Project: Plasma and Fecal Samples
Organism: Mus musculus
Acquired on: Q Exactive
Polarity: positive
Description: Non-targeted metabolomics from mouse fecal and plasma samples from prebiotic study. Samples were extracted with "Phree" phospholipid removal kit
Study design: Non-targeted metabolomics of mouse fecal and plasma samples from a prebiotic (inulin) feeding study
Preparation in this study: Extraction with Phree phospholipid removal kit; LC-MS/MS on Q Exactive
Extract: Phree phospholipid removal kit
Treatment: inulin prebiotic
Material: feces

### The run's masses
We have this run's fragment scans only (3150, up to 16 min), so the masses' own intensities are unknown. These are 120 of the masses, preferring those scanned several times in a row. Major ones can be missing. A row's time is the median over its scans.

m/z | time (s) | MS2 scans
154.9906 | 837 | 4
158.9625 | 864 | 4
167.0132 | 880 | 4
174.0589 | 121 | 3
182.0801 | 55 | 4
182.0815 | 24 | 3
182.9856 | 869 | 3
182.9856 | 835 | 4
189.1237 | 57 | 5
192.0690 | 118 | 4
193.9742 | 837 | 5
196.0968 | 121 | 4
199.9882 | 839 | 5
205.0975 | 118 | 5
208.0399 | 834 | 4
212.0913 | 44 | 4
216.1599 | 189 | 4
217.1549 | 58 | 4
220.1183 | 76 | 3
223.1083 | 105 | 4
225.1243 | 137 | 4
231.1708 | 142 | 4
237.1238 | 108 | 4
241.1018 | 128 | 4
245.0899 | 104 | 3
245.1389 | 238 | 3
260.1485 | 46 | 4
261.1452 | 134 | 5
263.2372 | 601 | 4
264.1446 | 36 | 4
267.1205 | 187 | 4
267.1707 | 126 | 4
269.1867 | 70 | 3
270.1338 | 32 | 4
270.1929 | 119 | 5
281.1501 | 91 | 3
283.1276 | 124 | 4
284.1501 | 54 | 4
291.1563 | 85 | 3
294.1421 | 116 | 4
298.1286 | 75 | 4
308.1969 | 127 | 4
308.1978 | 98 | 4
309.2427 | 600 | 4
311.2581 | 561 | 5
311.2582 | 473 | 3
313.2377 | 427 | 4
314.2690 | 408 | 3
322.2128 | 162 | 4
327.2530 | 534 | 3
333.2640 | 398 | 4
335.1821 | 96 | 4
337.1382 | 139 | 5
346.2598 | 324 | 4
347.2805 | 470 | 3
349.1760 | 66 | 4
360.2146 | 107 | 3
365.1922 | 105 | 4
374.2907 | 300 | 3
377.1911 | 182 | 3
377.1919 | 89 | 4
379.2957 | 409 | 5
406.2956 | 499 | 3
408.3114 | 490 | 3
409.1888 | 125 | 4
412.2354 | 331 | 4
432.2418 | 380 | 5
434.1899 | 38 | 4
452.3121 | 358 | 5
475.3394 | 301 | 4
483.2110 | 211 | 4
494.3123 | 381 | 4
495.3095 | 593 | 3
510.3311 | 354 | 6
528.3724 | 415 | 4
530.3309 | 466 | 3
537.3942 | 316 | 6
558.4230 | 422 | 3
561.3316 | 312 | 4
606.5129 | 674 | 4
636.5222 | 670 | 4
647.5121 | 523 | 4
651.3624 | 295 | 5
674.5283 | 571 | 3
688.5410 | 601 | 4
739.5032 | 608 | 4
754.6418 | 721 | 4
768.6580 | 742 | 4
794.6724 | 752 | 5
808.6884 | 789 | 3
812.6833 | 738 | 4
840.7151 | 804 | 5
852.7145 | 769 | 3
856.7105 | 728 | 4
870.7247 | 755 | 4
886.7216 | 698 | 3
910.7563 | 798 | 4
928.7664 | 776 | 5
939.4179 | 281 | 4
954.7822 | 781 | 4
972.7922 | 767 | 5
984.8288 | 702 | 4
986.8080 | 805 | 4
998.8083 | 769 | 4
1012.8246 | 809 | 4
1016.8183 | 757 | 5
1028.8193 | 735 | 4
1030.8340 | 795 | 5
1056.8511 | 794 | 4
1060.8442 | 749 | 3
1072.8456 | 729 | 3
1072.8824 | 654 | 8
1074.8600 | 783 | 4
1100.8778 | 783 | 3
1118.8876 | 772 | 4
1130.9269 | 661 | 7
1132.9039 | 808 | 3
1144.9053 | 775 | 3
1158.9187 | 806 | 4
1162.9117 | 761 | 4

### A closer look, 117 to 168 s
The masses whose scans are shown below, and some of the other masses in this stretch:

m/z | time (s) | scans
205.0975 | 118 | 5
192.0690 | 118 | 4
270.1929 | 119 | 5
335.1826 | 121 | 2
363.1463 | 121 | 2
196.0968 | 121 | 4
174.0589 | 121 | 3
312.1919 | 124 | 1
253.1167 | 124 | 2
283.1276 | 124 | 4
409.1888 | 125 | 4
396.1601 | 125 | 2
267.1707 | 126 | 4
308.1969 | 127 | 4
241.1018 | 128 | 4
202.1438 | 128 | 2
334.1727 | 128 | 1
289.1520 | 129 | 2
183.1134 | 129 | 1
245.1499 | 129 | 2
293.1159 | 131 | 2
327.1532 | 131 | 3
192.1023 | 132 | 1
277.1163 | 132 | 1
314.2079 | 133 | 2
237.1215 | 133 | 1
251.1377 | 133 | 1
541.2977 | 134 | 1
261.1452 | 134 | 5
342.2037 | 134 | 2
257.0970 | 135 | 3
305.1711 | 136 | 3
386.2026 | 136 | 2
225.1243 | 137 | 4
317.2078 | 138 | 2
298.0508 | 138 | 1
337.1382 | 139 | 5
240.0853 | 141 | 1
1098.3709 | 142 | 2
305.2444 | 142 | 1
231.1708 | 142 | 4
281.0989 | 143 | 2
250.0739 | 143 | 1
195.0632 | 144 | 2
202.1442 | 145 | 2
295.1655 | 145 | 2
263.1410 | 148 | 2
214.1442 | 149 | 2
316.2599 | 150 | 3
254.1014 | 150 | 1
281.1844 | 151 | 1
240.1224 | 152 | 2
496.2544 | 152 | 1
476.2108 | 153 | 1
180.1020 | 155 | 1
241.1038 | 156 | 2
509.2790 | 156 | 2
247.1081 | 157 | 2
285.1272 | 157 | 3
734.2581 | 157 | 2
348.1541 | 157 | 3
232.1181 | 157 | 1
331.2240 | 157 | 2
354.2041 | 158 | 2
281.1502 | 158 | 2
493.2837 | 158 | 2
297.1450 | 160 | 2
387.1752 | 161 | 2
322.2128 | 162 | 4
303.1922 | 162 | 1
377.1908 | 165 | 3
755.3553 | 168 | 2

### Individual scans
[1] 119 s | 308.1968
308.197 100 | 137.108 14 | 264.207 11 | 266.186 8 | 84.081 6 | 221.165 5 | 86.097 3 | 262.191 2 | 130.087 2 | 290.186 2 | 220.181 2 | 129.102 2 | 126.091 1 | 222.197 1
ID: Likely formula C16H25N3O3 ([M+H]+, ion C16H26N3O3+).
Peaks: 308.197 = C16H26N3O3+ precursor | 290.186 = C16H24N3O2+ loss of H2O | 266.186 = C14H24N3O2+ loss of C2H2O | 264.207 = C15H26N3O+ loss of CO2 | 262.191 = C15H24N3O+ loss of CH2O2 | 222.197 = C13H24N3+ loss of C3H2O3 | 221.165 = C13H21N2O+ loss of C3H5NO2 | 220.181 = C13H22N3+ loss of C3H4O3 | 137.108 = C8H13N2+ | 130.087 = C6H12NO2+ | 129.102 = C6H13N2O+ | 126.091 = C7H12NO+ | 86.097 = C5H12N+ | 84.081 = C5H10N+
Ranked candidates for C16H25N3O3 [M+H]+: CC(=O)NC(CCCCNCCCc1cccnc1)C(=O)O (in silico) (15%) | CC(=O)NC(CCCCN=c1cc(C)n(C)c(C)c1)C(=O)O (in silico) (3%) | other (82%)

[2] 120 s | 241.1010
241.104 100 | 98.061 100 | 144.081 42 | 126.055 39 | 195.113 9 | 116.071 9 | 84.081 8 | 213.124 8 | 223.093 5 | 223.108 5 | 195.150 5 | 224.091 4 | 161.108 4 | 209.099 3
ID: Tentative formulas, best first: C11H17N2O2S+ 0.88. Top candidate: [M+H]+ of C11H16N2O2S. Assuming C11H17N2O2S+: fragments: 195.113 C10H15N2O2+, 144.081 C10H10N+, 126.055 C6H8NO2+, 116.071 C5H10NO2+, 98.061 C5H8NO+, 84.081 C5H10N+.

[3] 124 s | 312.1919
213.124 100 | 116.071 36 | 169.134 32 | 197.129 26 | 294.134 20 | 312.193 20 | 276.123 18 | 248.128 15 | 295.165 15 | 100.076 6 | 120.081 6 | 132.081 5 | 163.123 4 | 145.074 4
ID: [M+H]+ of C15H25N3O4; probably Val-pro-pro, CC(C)C(N)C(=O)N1CCCC1C(=O)N1CCCC1C(=O)O or a near isomer.
Peaks: 312.193 = C15H26N3O4+ precursor | 295.165 = C15H23N2O4+ loss of NH3 | 248.128 = C14H18NO3+ | 213.124 = C10H17N2O3+ loss of C5H9NO | 197.129 = C10H17N2O2+ | 169.134 = C9H17N2O+ | 163.123 = C10H15N2+ | 132.081 = C9H10N+ | 120.081 = C8H10N+ | 116.071 = C5H10NO2+ | 100.076 = C5H10NO+
Ranked candidates for C15H25N3O4 [M+H]+: Val-pro-pro, CC(C)C(N)C(=O)N1CCCC1C(=O)N1CCCC1C(=O)O (46%) | other (54%)

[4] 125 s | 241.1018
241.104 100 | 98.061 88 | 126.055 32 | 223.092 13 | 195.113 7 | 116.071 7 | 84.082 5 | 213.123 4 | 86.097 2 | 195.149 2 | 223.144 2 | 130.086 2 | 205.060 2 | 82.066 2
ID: Losses from the precursor: H2O to 223.092. Low-mass fragments fit 126.055 C6H8NO2+, 116.071 C5H10NO2+, 98.061 C5H8NO+, 84.082 C5H10N+.

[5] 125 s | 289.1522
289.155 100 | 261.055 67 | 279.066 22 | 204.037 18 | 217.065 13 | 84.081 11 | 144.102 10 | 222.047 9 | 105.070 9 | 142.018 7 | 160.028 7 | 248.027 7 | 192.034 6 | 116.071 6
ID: Ion formula C14H22N2NaO3+; adduct and structure open. This ion alone may not settle the call.

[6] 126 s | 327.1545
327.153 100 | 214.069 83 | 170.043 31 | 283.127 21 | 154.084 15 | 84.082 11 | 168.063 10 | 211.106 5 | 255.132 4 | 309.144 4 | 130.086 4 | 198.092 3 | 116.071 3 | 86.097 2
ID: Likely formula C13H24N2O6 ([M+Na]+, ion C13H24N2NaO6+).
Peaks: 327.153 = C13H24N2NaO6+ precursor | 309.144 = C13H22N2NaO5+ loss of H2O | 283.127 = C11H20N2NaO5+ loss of C2H4O | 255.132 = C10H20N2NaO4+ loss of C3H4O2 | 214.069 = C7H13NNaO5+ | 211.106 = C8H16N2NaO3+ | 170.043 = C5H9NNaO4+ | 168.063 = C6H11NNaO3+ | 154.084 = C6H13NNaO2+ | 130.086 = C6H12NO2+ | 84.082 = C5H10N+

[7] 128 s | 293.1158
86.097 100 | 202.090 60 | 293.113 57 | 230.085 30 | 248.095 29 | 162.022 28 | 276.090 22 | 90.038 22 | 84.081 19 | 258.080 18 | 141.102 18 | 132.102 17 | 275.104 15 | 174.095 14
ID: Tentative formulas, best first: C11H21N2O5S+ 0.49. Losses from the precursor: NH3 to 276.090, H2O + NH3 to 258.080, CH3NO to 248.095. Low-mass fragments fit 132.102 C6H14NO2+, 86.097 C5H12N+, 84.081 C5H10N+. Often a marker: 86.097 (leucine or isoleucine immonium), 84.081 (lysine or pipecolate immonium); isomers are possible.

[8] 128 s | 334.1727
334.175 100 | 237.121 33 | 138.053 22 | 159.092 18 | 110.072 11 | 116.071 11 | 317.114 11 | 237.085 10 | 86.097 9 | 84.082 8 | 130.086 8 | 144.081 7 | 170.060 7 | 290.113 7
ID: Comes out with scan 3, and the two masses fit one molecule, C15H25N3O4, as [M+H]+ there and [M+Na]+ here. Going by this scan only: Low-mass fragments fit 116.071 C5H10NO2+, 86.097 C5H12N+, 84.082 C5H10N+. Often a marker: 86.097 (leucine or isoleucine immonium), 84.082 (lysine or pipecolate immonium); isomers are possible.

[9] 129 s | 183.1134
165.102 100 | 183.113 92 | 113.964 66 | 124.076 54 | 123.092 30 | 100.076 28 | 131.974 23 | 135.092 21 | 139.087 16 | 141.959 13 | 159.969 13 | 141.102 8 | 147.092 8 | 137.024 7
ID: Ion formula C9H15N2O2+; adduct and structure open. A better scan would help confirm this.
Peaks: 183.113 = C9H15N2O2+ precursor | 165.102 = C9H13N2O+ loss of H2O | 147.092 = C9H11N2+ loss of 2 H2O | 141.102 = C7H13N2O+ loss of C2H2O | 139.087 = C7H11N2O+ loss of C2H4O | 135.092 = C8H11N2+ loss of CH4O2 | 124.076 = C7H10NO+ loss of C2H5NO | 123.092 = C7H11N2+ loss of C2H4O2 | 100.076 = C5H10NO+ loss of C4H5NO

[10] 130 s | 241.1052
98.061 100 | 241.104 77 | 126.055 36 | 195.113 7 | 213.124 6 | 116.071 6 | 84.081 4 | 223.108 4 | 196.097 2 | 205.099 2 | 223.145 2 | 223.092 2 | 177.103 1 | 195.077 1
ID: Low-mass fragments fit 116.071 C5H10NO2+, 98.061 C5H8NO+.

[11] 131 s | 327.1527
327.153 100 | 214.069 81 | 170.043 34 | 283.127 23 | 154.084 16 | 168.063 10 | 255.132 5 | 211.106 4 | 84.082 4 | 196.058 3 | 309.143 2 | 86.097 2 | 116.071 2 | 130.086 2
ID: Likely formula C13H24N2O6 ([M+Na]+, ion C13H24N2NaO6+).
Peaks: 327.153 = C13H24N2NaO6+ precursor | 283.127 = C11H20N2NaO5+ loss of C2H4O | 255.132 = C10H20N2NaO4+ loss of C3H4O2 | 214.069 = C7H13NNaO5+ | 211.106 = C8H16N2NaO3+ | 170.043 = C5H9NNaO4+ | 168.063 = C6H11NNaO3+ | 154.084 = C6H13NNaO2+ | 84.082 = C5H10N+

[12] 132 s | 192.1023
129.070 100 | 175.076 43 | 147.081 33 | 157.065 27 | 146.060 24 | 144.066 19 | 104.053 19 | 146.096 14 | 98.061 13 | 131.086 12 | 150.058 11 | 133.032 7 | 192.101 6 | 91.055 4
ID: Ion formula C11H14NO2+; adduct and structure open.
Peaks: 192.101 = C11H14NO2+ precursor | 175.076 = C11H11O2+ loss of NH3 | 157.065 = C11H9O+ loss of H2O + NH3 | 147.081 = C10H11O+ loss of CH3NO | 146.096 = C10H12N+ loss of CH2O2 | 146.060 = C9H8NO+ loss of C2H6O | 131.086 = C10H11+ loss of CH3NO2 | 129.070 = C10H9+ loss of CH5NO2 | 98.061 = C5H8NO+ loss of C6H6O | 91.055 = C7H7+

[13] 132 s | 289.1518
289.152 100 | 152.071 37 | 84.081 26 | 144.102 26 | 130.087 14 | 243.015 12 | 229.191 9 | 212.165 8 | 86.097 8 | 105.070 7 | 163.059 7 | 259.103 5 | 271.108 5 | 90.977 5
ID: Low-mass fragments fit 130.087 C6H12NO2+, 105.070 C8H9+, 86.097 C5H12N+, 84.081 C5H10N+. Often a marker: 86.097 (leucine or isoleucine immonium), 84.081 (lysine or pipecolate immonium); isomers are possible.

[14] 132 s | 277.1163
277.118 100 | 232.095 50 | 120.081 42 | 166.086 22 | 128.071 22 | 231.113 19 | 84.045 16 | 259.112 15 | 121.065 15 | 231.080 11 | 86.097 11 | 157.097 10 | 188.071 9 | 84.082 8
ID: Ion formula probably C12H18N2NaO4+.
Peaks: 277.118 = C12H18N2NaO4+ precursor | 232.095 = C11H15NNaO3+ loss of CH3NO | 188.071 = C11H10NO2+ | 166.086 = C9H12NO2+ | 157.097 = C7H13N2O2+ | 128.071 = C6H10NO2+ | 121.065 = C8H9O+ | 120.081 = C8H10N+ | 86.097 = C5H12N+ | 84.082 = C5H10N+ | 84.045 = C4H6NO+

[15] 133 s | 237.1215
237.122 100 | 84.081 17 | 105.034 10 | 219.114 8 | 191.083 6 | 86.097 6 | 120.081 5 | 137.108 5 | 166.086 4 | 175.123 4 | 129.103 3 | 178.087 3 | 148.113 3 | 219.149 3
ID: Low-mass fragments fit 137.108 C8H13N2+, 129.103 C6H13N2O+, 86.097 C5H12N+, 84.081 C5H10N+. Often a marker: 86.097 (leucine or isoleucine immonium), 84.081 (lysine or pipecolate immonium); isomers are possible.

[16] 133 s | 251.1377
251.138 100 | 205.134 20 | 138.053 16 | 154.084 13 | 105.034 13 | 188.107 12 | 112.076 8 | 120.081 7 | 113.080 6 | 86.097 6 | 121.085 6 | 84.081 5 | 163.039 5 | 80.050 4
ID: Likely formula C11H20N2O3 ([M+Na]+, ion C11H20N2NaO3+).
Peaks: 251.138 = C11H20N2NaO3+ precursor | 154.084 = C6H13NNaO2+ loss of C5H7NO | 138.053 = C5H9NNaO2+ | 120.081 = C8H10N+ | 112.076 = C6H10NO+ | 105.034 = C7H5O+ | 86.097 = C5H12N+ | 84.081 = C5H10N+ | 80.050 = C5H6N+

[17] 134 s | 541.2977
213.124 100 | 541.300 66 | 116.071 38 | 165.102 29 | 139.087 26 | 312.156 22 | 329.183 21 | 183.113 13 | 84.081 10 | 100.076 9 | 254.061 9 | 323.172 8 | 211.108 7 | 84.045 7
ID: Low-mass fragments fit 116.071 C5H10NO2+, 100.076 C5H10NO+, 84.081 C5H10N+, 84.045 C4H6NO+.

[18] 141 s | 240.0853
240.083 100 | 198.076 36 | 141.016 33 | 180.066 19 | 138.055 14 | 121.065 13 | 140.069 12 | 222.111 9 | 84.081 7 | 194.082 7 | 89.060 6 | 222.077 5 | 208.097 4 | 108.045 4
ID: Tentative formulas, best first: C9H15NNaO5+ 0.12. Low-mass fragments fit 121.065 C8H9O+, 108.045 C6H6NO+, 89.060 C4H9O2+, 84.081 C5H10N+. Often a marker: 89.060 (polyethylene glycol unit), 84.081 (lysine or pipecolate immonium); isomers are possible.

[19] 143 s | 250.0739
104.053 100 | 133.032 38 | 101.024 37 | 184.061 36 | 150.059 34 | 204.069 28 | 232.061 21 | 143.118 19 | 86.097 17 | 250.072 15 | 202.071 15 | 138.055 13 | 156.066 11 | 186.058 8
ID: [M+H]+ of C9H15NO5S, probably N-succinyl methionine, CSCCC(NC(=O)CCC(=O)O)C(=O)O.
Peaks: 204.069 = C8H14NO3S+ loss of CH2O2 | 202.071 = C8H12NO5+ loss of CH4S | 186.058 = C8H12NO2S+ loss of CH2O2 + H2O | 184.061 = C8H10NO4+ | 156.066 = C7H10NO3+ loss of C2H6O2S | 150.059 = C5H12NO2S+ | 138.055 = C7H8NO2+ | 133.032 = C5H9O2S+ | 104.053 = C4H10NS+ | 101.024 = C4H5O3+ | 86.097 = C5H12N+
Ranked candidates for C9H15NO5S [M+H]+: N-succinyl methionine, CSCCC(NC(=O)CCC(=O)O)C(=O)O (72%) | other (28%)

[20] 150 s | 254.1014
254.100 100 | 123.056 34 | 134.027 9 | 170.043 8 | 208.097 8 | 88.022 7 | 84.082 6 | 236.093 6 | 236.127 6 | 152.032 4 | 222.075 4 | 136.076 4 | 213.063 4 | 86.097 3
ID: Losses from the precursor: CH4O to 222.075, CH2O2 to 208.097. Low-mass fragments fit 136.076 C8H10NO+, 123.056 C6H7N2O+, 86.097 C5H12N+, 84.082 C5H10N+. Often a marker: 84.082 (lysine or pipecolate immonium); isomers are possible.

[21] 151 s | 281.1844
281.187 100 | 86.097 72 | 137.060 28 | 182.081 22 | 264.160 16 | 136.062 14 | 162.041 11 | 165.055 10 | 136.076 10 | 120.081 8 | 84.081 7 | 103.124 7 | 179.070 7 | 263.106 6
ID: Likely formula C15H24N2O3 ([M+H]+, ion C15H25N2O3+). Likely class: Phenols.
Peaks: 281.187 = C15H25N2O3+ precursor | 264.160 = C15H22NO3+ loss of NH3 | 182.081 = C9H12NO3+ loss of C6H13N | 179.070 = C10H11O3+ | 165.055 = C9H9O3+ | 137.060 = C8H9O2+ | 136.076 = C8H10NO+ | 120.081 = C8H10N+ | 103.124 = C5H15N2+ | 86.097 = C5H12N+ | 84.081 = C5H10N+
Ranked candidates for C15H24N2O3 [M+H]+: COc1cc(CCC(=O)NCCCCCN)ccc1O (in silico) (21%) | other (79%)

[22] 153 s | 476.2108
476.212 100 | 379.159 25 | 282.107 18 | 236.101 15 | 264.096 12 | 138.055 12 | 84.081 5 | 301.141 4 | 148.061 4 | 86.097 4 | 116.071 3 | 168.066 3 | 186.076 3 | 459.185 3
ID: Likely formula C20H31N5O7 ([M+Na]+, ion C20H31N5NaO7+). Likely class: Polypeptides.
Peaks: 476.212 = C20H31N5NaO7+ precursor | 459.185 = C20H28N4NaO7+ loss of NH3 | 379.159 = C15H24N4NaO6+ loss of C5H7NO | 236.101 = C9H15N3NaO3+ | 168.066 = C8H10NO3+ | 138.055 = C7H8NO2+ | 116.071 = C5H10NO2+ | 86.097 = C5H12N+ | 84.081 = C5H10N+

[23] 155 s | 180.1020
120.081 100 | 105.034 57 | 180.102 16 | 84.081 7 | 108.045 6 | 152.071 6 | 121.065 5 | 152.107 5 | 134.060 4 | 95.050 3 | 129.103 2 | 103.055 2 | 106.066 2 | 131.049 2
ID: Likely formula C10H13NO2 ([M+H]+, ion C10H14NO2+).
Peaks: 180.102 = C10H14NO2+ precursor | 152.107 = C9H14NO+ loss of CO | 152.071 = C8H10NO2+ loss of C2H4 | 121.065 = C8H9O+ loss of C2H5NO | 120.081 = C8H10N+ loss of C2H4O2 | 108.045 = C6H6NO+ loss of C4H8O | 105.034 = C7H5O+ loss of C3H9NO | 84.081 = C5H10N+ loss of C5H4O2
Ranked candidates for C10H13NO2 [M+H]+: Methyl l-phenylalaninate, COC(=O)C(N)Cc1ccccc1 (28%) | other (72%)

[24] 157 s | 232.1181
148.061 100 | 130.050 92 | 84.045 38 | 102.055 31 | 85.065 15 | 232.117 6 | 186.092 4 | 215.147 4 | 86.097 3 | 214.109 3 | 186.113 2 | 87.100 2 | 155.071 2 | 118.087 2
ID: Likely formula C10H17NO5 ([M+H]+, ion C10H18NO5+).
Peaks: 232.117 = C10H18NO5+ precursor | 148.061 = C5H10NO4+ loss of C5H8O | 130.050 = C5H8NO3+ | 102.055 = C4H8NO2+ | 85.065 = C5H9O+ | 84.045 = C4H6NO+
Ranked candidates for C10H17NO5 [M+H]+: CC(C)CC(=O)NC(CCC(=O)O)C(=O)O (32%) | Glu-C5:0, CCCCC(=O)NC(CCC(=O)O)C(=O)O (in silico) (3%) | other (65%)

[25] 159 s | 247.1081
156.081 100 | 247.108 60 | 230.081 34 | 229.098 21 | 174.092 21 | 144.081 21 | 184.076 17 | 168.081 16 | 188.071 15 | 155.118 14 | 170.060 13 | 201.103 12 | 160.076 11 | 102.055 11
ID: Likely formula C13H14N2O3 ([M+H]+, ion C13H15N2O3+).
Peaks: 247.108 = C13H15N2O3+ precursor | 230.081 = C13H12NO3+ loss of NH3 | 229.098 = C13H13N2O2+ loss of H2O | 201.103 = C12H13N2O+ loss of CH2O2 | 188.071 = C11H10NO2+ loss of C2H5NO | 184.076 = C12H10NO+ loss of CH5NO2 | 174.092 = C11H12NO+ loss of C2H3NO2 | 170.060 = C11H8NO+ loss of C2H7NO2 | 168.081 = C12H10N+ loss of CH5NO3 | 160.076 = C10H10NO+ loss of C3H5NO2 | 156.081 = C11H10N+ loss of C2H5NO3 | 144.081 = C10H10N+ | 102.055 = C4H8NO2+
Ranked candidates for C13H14N2O3 [M+H]+: O=C(O)C1Cc2c([nH]c3ccccc23)C(CO)N1 (43%) | 2-amino-5-(1H-indol-3-yl)-4-oxopentanoic acid, NC(CC(=O)Cc1c[nH]c2ccccc12)C(=O)O (4%) | other (53%)

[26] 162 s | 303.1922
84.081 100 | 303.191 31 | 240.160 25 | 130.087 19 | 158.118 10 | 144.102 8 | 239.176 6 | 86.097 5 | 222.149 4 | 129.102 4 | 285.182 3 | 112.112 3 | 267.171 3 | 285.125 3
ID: Likely formula C14H26N2O5 ([M+H]+, ion C14H27N2O5+). Likely class: Carboxylic acids and derivatives.
Peaks: 303.191 = C14H27N2O5+ precursor | 240.160 = C13H22NO3+ loss of CH5NO2 | 239.176 = C13H23N2O2+ loss of CH2O2 + H2O | 158.118 = C8H16NO2+ | 144.102 = C7H14NO2+ | 130.087 = C6H12NO2+ | 86.097 = C5H12N+ | 84.081 = C5H10N+
Ranked candidates for C14H26N2O5 [M+H]+: 8-[[(5S)-5-amino-5-carboxypentyl]amino]-8-oxooctanoic acid, NC(CCCCNC(=O)CCCCCCC(=O)O)C(=O)O (in silico) (7%) | 8-[[(1S)-5-amino-1-carboxypentyl]amino]-8-oxooctanoic acid, NCCCCC(NC(=O)CCCCCCC(=O)O)C(=O)O (in silico) (6%) | other (87%)

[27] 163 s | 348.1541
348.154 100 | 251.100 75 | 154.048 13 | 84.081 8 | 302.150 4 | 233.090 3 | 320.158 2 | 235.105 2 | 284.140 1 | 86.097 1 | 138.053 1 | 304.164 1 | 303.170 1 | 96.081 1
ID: Likely formula C15H23N3O5 ([M+Na]+, ion C15H23N3NaO5+).
Peaks: 348.154 = C15H23N3NaO5+ precursor | 302.150 = C14H21N3NaO3+ loss of CH2O2 | 251.100 = C10H16N2NaO4+ loss of C5H7NO | 154.048 = C5H9NNaO3+ | 84.081 = C5H10N+
Ranked candidates for C15H23N3O5 [M+Na]+: O=C(O)C1CCCN1C(=O)C1CCCN1C(=O)C1CC(O)CN1 (20%) | CC(=O)NC(C)C(=O)N1CCCC1C(=O)N1CCCC1C(=O)O (in silico) (9%) | other (71%)

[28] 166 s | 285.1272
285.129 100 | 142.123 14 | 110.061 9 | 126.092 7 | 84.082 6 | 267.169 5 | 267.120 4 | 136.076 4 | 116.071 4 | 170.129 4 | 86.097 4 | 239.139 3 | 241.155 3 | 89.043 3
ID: Tentative formulas, best first: C13H21N2O3S+ 0.86. Top candidate: [M+H]+ of C13H20N2O3S. Assuming C13H21N2O3S+: fragment formulas: 241.155 C12H21N2O3+, 239.139 C12H19N2O3+, 142.123 C8H16NO+, 136.076 C8H10NO+, 126.092 C7H12NO+, 116.071 C5H10NO2+, 110.061 C6H8NO+, 89.043 C4H9S+, 86.097 C5H12N+, 84.082 C5H10N+.

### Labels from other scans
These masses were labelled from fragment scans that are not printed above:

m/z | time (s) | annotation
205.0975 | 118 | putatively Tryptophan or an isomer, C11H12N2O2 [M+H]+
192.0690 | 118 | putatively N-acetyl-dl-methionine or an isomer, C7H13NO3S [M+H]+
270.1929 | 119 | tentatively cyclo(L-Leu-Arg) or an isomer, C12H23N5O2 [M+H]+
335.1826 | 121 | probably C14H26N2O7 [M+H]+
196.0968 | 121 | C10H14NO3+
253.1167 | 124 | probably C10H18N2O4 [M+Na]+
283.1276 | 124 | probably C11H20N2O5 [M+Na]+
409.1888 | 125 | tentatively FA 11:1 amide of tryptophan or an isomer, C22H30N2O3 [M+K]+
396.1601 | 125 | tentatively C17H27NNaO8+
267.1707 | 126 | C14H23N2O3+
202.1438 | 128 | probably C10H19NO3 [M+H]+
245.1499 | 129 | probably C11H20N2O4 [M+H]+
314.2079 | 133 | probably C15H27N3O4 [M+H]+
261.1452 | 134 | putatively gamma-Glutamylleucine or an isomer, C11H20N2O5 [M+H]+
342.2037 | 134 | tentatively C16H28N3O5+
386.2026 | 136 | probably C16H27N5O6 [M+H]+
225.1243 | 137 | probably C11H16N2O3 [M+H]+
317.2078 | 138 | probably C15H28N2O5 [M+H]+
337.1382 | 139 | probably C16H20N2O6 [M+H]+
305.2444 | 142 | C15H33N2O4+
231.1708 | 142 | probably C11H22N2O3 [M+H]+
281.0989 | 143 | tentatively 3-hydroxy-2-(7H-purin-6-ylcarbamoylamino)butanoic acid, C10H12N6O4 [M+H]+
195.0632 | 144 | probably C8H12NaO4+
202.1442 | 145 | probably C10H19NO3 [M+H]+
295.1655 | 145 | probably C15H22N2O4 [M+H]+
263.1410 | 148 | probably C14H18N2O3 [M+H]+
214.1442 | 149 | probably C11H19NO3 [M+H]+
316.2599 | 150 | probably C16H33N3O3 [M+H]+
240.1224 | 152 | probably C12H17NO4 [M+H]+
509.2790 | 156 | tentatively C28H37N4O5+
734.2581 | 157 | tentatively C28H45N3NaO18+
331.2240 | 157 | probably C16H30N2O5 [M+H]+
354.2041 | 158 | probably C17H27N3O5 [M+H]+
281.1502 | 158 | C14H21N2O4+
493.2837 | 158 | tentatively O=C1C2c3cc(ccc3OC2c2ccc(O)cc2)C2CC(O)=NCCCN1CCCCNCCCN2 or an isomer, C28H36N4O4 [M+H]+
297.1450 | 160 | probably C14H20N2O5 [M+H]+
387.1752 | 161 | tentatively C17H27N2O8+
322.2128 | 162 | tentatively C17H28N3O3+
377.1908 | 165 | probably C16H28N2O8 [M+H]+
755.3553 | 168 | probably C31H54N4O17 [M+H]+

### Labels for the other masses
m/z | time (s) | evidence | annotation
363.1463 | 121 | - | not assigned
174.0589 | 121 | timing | probably [M+H-H2O]+ of the molecule that gives 192.0690 (putatively N-acetyl-dl-methionine or an isomer)
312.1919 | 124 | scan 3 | likely Val-pro-pro or an isomer, C15H25N3O4 [M+H]+
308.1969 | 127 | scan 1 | probably C16H25N3O3 [M+H]+
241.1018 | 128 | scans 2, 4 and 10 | not assigned
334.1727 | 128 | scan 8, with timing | probably [M+Na]+ of the molecule that gives 312.1919 (likely Val-pro-pro or an isomer)
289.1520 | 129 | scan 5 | probably C14H22N2NaO3+
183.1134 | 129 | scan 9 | probably C9H15N2O2+
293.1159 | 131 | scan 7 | not assigned
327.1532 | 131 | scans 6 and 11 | probably C13H24N2O6 [M+Na]+
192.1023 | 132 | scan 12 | C11H14NO2+
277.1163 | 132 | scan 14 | tentatively C12H18N2NaO4+
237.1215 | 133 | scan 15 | not assigned
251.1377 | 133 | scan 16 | probably C11H20N2O3 [M+Na]+
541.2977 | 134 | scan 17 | not assigned
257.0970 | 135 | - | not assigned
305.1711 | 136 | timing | probably [M+H]+ of the molecule that gives 327.1532 (C13H24N2O6)
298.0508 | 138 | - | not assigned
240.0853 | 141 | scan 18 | not assigned
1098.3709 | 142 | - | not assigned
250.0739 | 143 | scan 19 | likely N-succinyl methionine, C9H15NO5S [M+H]+
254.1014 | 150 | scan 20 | not assigned
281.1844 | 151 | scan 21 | probably C15H24N2O3 [M+H]+
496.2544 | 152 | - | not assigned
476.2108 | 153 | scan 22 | probably C20H31N5O7 [M+Na]+
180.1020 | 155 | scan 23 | probably C10H13NO2 [M+H]+
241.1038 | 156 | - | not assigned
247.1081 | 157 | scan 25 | probably C13H14N2O3 [M+H]+
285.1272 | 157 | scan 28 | not assigned
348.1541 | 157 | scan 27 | probably C15H23N3O5 [M+Na]+
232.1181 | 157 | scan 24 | probably C10H17NO5 [M+H]+
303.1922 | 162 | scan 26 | probably C14H26N2O5 [M+H]+

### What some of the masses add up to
- At 118 s, 2 masses probably come from one molecule, putatively N-acetyl-dl-methionine or an isomer (C7H13NO3S): 192.0690 [M+H]+ and 174.0589 [M+H-H2O]+.
- At 124 s, 2 masses probably come from one molecule, likely Val-pro-pro or an isomer (C15H25N3O4): 312.1919 [M+H]+ and 334.1727 [M+Na]+.
- At 131 s, 2 masses probably come from one molecule, C13H24N2O6: 327.1532 [M+Na]+ and 305.1711 [M+H]+.